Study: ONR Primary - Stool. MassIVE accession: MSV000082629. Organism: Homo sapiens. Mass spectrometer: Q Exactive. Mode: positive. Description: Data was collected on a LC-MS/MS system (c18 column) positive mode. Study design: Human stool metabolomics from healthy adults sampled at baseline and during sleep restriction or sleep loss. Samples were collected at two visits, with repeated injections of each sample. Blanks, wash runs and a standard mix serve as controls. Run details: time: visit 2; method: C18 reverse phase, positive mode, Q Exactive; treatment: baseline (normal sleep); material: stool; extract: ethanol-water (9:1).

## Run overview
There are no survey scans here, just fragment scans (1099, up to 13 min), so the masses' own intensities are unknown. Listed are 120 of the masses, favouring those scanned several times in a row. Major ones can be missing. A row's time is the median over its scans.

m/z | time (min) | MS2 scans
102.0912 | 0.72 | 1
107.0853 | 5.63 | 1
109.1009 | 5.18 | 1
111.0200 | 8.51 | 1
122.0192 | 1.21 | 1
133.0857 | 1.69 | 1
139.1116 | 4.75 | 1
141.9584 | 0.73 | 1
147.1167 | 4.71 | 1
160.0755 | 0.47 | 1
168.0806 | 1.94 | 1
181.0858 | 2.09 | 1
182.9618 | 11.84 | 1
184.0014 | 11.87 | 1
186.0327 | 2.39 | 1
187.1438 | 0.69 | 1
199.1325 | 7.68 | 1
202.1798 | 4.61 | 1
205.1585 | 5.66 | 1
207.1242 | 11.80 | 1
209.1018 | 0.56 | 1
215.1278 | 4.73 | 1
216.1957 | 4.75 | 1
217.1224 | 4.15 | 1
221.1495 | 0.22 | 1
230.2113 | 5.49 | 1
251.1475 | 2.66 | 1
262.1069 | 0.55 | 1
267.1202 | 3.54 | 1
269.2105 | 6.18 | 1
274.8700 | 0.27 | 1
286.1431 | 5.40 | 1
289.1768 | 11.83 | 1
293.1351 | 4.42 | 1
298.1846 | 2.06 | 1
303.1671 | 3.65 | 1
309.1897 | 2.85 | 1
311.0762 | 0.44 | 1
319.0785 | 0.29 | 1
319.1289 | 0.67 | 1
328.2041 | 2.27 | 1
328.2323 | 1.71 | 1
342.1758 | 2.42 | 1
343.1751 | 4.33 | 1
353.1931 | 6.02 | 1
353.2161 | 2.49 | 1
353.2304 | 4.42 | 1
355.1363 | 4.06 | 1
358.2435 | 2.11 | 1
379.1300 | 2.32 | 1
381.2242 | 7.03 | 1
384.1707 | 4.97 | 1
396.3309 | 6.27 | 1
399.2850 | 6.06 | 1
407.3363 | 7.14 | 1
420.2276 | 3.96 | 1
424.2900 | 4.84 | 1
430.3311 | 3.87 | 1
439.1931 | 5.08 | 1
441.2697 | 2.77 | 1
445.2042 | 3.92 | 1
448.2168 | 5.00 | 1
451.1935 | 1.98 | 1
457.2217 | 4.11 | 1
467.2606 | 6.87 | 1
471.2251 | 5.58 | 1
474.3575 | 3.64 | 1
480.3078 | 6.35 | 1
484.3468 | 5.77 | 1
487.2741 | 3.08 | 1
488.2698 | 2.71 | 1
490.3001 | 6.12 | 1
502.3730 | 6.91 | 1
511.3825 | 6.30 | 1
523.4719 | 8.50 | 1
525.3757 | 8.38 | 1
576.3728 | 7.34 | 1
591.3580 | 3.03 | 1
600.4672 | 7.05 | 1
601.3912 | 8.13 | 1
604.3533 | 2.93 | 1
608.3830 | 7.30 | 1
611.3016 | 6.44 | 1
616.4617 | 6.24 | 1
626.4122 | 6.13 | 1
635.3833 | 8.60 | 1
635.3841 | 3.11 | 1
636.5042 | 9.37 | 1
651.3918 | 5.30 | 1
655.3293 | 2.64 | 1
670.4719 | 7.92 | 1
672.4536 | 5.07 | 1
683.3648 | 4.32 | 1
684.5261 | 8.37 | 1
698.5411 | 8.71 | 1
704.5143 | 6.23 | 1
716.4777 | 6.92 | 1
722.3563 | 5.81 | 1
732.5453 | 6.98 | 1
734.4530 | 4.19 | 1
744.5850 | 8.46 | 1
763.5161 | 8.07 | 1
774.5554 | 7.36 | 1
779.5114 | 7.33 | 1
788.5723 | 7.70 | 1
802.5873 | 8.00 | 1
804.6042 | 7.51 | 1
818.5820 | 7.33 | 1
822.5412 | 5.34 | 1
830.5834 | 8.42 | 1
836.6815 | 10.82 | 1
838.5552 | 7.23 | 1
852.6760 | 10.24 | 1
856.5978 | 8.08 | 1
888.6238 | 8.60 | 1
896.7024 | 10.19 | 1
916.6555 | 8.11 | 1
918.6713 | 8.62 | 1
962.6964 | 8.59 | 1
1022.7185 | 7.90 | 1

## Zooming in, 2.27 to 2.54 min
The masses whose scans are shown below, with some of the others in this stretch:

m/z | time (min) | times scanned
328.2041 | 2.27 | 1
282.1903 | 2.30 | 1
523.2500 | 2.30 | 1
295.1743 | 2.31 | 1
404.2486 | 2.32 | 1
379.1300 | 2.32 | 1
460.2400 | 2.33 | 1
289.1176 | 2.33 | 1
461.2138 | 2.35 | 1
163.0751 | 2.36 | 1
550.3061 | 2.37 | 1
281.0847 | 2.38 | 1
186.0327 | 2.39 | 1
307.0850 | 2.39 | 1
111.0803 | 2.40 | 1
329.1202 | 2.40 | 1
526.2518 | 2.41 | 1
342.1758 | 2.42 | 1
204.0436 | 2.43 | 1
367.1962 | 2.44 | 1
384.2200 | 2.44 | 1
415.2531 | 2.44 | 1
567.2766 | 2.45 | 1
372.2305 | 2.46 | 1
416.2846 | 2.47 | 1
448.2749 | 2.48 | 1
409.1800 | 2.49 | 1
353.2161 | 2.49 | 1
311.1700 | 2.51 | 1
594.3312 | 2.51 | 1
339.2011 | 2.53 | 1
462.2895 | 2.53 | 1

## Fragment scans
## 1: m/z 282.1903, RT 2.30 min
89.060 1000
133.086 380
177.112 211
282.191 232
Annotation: [M+NH4]+ of C12H24O6, probably 18-Crown-6, C1COCCOCCOCCOCCOCCO1. Confidence 0.79. Class: Organooxygen compounds.
Fragment ions:
- 282.191 = C12H28NO6+ (precursor)
- 177.112 = C8H17O4+ (C4H11NO2 lost)
- 89.060 = C4H9O2+ (C8H19NO4 lost)
Candidates for C12H24O6 [M+NH4]+, with the chance of each:
- 18-Crown-6, C1COCCOCCOCCOCCOCCO1: 0.79
- other: 0.21

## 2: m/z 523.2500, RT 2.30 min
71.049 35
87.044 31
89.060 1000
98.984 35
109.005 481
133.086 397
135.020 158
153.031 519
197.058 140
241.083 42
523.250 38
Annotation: Best ion formula, uncertain: C20H44O13P+. Confidence 0.71.
Fragment ions:
- 523.250 = C20H44O13P+ (precursor)
- 241.083 = C8H18O6P+
- 197.058 = C6H14O5P+
- 153.031 = C4H10O4P+
- 135.020 = C4H8O3P+
- 109.005 = C2H6O3P+
- 89.060 = C4H9O2+

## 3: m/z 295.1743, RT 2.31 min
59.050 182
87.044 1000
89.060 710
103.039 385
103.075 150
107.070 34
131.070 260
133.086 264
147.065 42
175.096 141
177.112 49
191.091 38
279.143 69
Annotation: C13H27O7+; most likely C13H26O7 as [M+H]+. No structure assigned. Confidence 0.73.
Fragment ions:
- 279.143 = C12H23O7+ (CH4 lost)
- 177.112 = C8H17O4+ (C5H10O3 lost)
- 175.096 = C8H15O4+ (C5H12O3 lost)
- 147.065 = C6H11O4+ (C7H16O3 lost)
- 131.070 = C6H11O3+ (C7H16O4 lost)
- 103.075 = C5H11O2+ (C8H16O5 lost)
- 103.039 = C4H7O3+ (C9H20O4 lost)
- 89.060 = C4H9O2+
- 87.044 = C4H7O2+
- 59.050 = C3H7O+
Candidates for C13H26O7 [M+H]+, with the chance of each:
- COCCOCCOCCOCCOCCC(=O)OC: 0.18
- other: 0.82

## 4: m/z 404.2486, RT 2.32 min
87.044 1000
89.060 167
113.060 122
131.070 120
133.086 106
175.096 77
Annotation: Best ion formula, uncertain: C16H38NO10+. Another ion of the same compound would help confirm this. Confidence 0.51.
Fragment ions:
- 175.096 = C8H15O4+
- 131.070 = C6H11O3+
- 113.060 = C6H9O2+
- 89.060 = C4H9O2+
- 87.044 = C4H7O2+

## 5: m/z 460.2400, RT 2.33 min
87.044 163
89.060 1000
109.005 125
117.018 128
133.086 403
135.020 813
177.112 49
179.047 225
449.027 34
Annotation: Small ions: 117.018 C4H5O4+, 89.060 C4H9O2+, 87.044 C4H7O2+.

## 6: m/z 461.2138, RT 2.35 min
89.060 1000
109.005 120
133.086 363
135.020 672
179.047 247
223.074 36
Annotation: Candidate ion formulas, none certain: C23H34NaO8+, score 0.58; C20H38KO9+, score 0.08. If right, neutral C23H34O8, [M+Na]+. Assuming C23H34NaO8+: peaks explained: 179.047 C11H8NaO+, 89.060 C4H9O2+.

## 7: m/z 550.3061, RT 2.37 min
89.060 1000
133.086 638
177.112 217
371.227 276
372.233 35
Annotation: C22H48NO14+; most likely C22H44O14 as [M+NH4]+. No structure assigned. Confidence 0.99. Class: Organooxygen compounds.
Fragment ions:
- 371.227 = C16H35O9+ (C6H13NO5 lost)
- 177.112 = C8H17O4+
- 89.060 = C4H9O2+
Candidates for C22H44O14 [M+NH4]+, with the chance of each:
- OCCOCCOCCOCCOCCOCCOCCOCCOC1OC(CO)C(O)C(O)C1O (in silico): 0.20
- other: 0.80

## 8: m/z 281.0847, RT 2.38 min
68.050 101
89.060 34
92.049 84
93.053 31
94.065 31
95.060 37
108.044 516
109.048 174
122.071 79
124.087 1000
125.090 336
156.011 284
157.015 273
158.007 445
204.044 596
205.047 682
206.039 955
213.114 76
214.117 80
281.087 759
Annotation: Small ions: 124.087 C6H10N3+, 122.071 C6H8N3+, 68.050 C4H6N+.

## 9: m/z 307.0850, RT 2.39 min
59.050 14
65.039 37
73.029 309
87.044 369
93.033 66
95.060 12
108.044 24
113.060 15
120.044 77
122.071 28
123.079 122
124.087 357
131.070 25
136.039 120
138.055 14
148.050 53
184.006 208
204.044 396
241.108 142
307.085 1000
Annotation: [M+H]+ of C13H14N4O3S, probably Cc1cc(C)nc(NS(=O)(=O)c2ccc(NC=O)cc2)n1. Confidence 0.70.
Fragment ions:
- 307.085 = C13H15N4O3S+ (precursor)
- 241.108 = C13H13N4O+ (H2O2S lost)
- 204.044 = C6H10N3O3S+ (C7H5N lost)
- 184.006 = C7H6NO3S+ (*S(=O)(=O)c1ccc(NC=O)cc1)
- 148.050 = C7H6N3O+ (C6H9NO2S lost)
- 136.039 = C7H6NO2+ (C6H9N3OS lost)
- 131.070 = C6H11O3+ (C7H4N4S lost)
- 124.087 = C6H10N3+ (*Nc1nc(C)cc(C)n1)
- 123.079 = C6H9N3+•
- 122.071 = C6H8N3+ (*Nc1nc(C)cc(C)n1)
- 120.044 = C7H6NO+ (*c1ccc(NC=O)cc1)
- 108.044 = C6H6NO+ (C7H9N3O2S lost)
- 93.033 = C6H5O+
- 87.044 = C4H7O2+
- 73.029 = C3H5O2+
- 65.039 = C5H5+
Candidates for C13H14N4O3S [M+H]+, with the chance of each:
- Cc1cc(C)nc(NS(=O)(=O)c2ccc(NC=O)cc2)n1: 0.70
- other: 0.30

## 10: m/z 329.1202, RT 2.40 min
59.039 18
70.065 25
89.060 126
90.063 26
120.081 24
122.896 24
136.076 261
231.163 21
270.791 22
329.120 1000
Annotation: Best ion formula, uncertain: C13H22NaO8+. Another ion of the same compound would help confirm this.

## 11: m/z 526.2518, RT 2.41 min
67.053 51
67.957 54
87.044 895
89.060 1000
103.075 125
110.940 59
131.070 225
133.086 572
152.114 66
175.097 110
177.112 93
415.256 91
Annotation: Candidate ion formulas, none certain: C26H37N3NaO7+, score 0.17. Small ions: 131.070 C6H11O3+, 103.075 C5H11O2+, 89.060 C4H9O2+, 87.044 C4H7O2+.

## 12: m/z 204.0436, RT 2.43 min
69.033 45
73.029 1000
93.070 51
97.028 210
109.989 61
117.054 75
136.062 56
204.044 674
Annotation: C6H10N3O3S+; most likely C6H9N3O3S as [M+H]+. No structure assigned. This scan alone may not settle the call. Confidence 0.78.
Fragment ions:
- 204.044 = C6H10N3O3S+ (precursor)
- 117.054 = C5H9O3+ (CHN3S lost)
- 97.028 = C5H5O2+ (CH5N3OS lost)
- 73.029 = C3H5O2+ (C3H5N3OS lost)
- 69.033 = C4H5O+ (C2H5N3O2S lost)

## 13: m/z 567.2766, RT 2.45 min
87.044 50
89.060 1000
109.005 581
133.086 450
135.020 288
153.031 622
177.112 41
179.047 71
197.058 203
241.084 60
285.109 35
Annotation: Candidate ion formulas, none certain: C27H44NaO11+, score 0.48; C22H48O14P+, score 0.24. Small ions: 89.060 C4H9O2+.

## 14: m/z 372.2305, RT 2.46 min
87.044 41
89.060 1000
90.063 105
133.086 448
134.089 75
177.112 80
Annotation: Ion formula C16H35O9+; adduct and structure open. The selected precursor is its M+1 isotope peak. Confidence 0.94.

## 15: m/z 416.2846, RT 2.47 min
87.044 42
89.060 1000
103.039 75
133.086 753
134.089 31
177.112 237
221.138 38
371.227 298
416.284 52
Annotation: C18H42NO9+; most likely C18H38O9 as [M+NH4]+. No structure assigned. Confidence 0.84.
Fragment ions:
- 416.284 = C18H42NO9+ (precursor)
- 371.227 = C16H35O9+ (C2H7N lost)
- 177.112 = C8H17O4+
- 103.039 = C4H7O3+
- 89.060 = C4H9O2+
- 87.044 = C4H7O2+
Candidates for C18H38O9 [M+NH4]+, with the chance of each:
- 3,6,9,12,15,18,21,24-octaoxahexacosan-1-ol, CCOCCOCCOCCOCCOCCOCCOCCOCCO: 0.41
- other: 0.59

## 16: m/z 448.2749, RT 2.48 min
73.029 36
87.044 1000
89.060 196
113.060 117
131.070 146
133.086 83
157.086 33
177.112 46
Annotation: Best ion formula, uncertain: C18H42NO11+. Confidence 0.66.
Fragment ions:
- 177.112 = C8H17O4+
- 131.070 = C6H11O3+
- 113.060 = C6H9O2+
- 89.060 = C4H9O2+
- 87.044 = C4H7O2+

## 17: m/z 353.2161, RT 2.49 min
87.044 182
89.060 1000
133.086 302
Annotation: Ion formula C16H33O8+; adduct and structure open. Confidence 1.00.
Fragment ions:
- 89.060 = C4H9O2+
- 87.044 = C4H7O2+
Candidates, with the chance of each:
- Octaethylene glycol, OCCOCCOCCOCCOCCOCCOCCOCCO as [M+H-H2O]+: 0.40
- 1,4,7,10,13,16,19,22-octaoxacyclotetracosane, C1COCCOCCOCCOCCOCCOCCOCCO1 as [M+H]+: 0.39
- other: 0.21

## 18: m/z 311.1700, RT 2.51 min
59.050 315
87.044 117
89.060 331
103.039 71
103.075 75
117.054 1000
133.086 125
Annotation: Tentatively COC(=O)COCCOCCOCCOCCOCCO (C13H26O8, [M+H]+). Confidence 0.63.
Fragment ions:
- 117.054 = C5H9O3+ (C8H18O5 lost)
- 103.075 = C5H11O2+
- 103.039 = C4H7O3+
- 89.060 = C4H9O2+
- 87.044 = C4H7O2+
- 59.050 = C3H7O+
Candidates for C13H26O8 [M+H]+, with the chance of each:
- COC(=O)COCCOCCOCCOCCOCCO: 0.63
- other: 0.37

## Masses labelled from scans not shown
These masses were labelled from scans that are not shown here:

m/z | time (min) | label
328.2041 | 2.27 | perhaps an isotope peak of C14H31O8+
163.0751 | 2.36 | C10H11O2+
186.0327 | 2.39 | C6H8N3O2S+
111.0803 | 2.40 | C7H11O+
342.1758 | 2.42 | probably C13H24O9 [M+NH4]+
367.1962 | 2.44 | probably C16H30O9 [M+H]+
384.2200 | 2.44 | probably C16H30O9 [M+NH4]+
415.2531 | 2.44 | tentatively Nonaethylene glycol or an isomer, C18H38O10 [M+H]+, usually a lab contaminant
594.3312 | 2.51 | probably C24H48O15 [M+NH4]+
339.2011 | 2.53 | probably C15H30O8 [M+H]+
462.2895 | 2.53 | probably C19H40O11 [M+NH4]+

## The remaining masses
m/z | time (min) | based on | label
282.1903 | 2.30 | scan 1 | likely 18-Crown-6, C12H24O6 [M+NH4]+, usually a lab contaminant
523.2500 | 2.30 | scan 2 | tentatively C20H44O13P+, in a PEG-type series, so probably a contaminant
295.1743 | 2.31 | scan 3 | probably C13H26O7 [M+H]+
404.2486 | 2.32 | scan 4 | tentatively C16H38NO10+, in a PEG-type series, so probably a contaminant
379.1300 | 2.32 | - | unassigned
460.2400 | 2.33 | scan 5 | unassigned
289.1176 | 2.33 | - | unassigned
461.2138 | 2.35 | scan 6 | unassigned
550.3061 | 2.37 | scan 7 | probably C22H44O14 [M+NH4]+
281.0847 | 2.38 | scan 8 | unassigned
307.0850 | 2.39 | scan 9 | likely Cc1cc(C)nc(NS(=O)(=O)c2ccc(NC=O)cc2)n1, C13H14N4O3S [M+H]+
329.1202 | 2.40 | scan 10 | tentatively C13H22NaO8+
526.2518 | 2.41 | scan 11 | unassigned
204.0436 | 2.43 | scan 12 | probably C6H9N3O3S [M+H]+
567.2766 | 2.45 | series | probably a PEG-type polymer or detergent, in a series with steps of C2H4O
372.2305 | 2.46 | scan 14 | perhaps an isotope peak of C16H35O9+
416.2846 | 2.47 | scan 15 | probably C18H38O9 [M+NH4]+
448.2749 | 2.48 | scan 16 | tentatively C18H42NO11+, in a PEG-type series, so probably a contaminant
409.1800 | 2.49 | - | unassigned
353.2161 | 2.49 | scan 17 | C16H33O8+
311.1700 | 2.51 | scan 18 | tentatively COC(=O)COCCOCCOCCOCCOCCO, C13H26O8 [M+H]+, usually a lab contaminant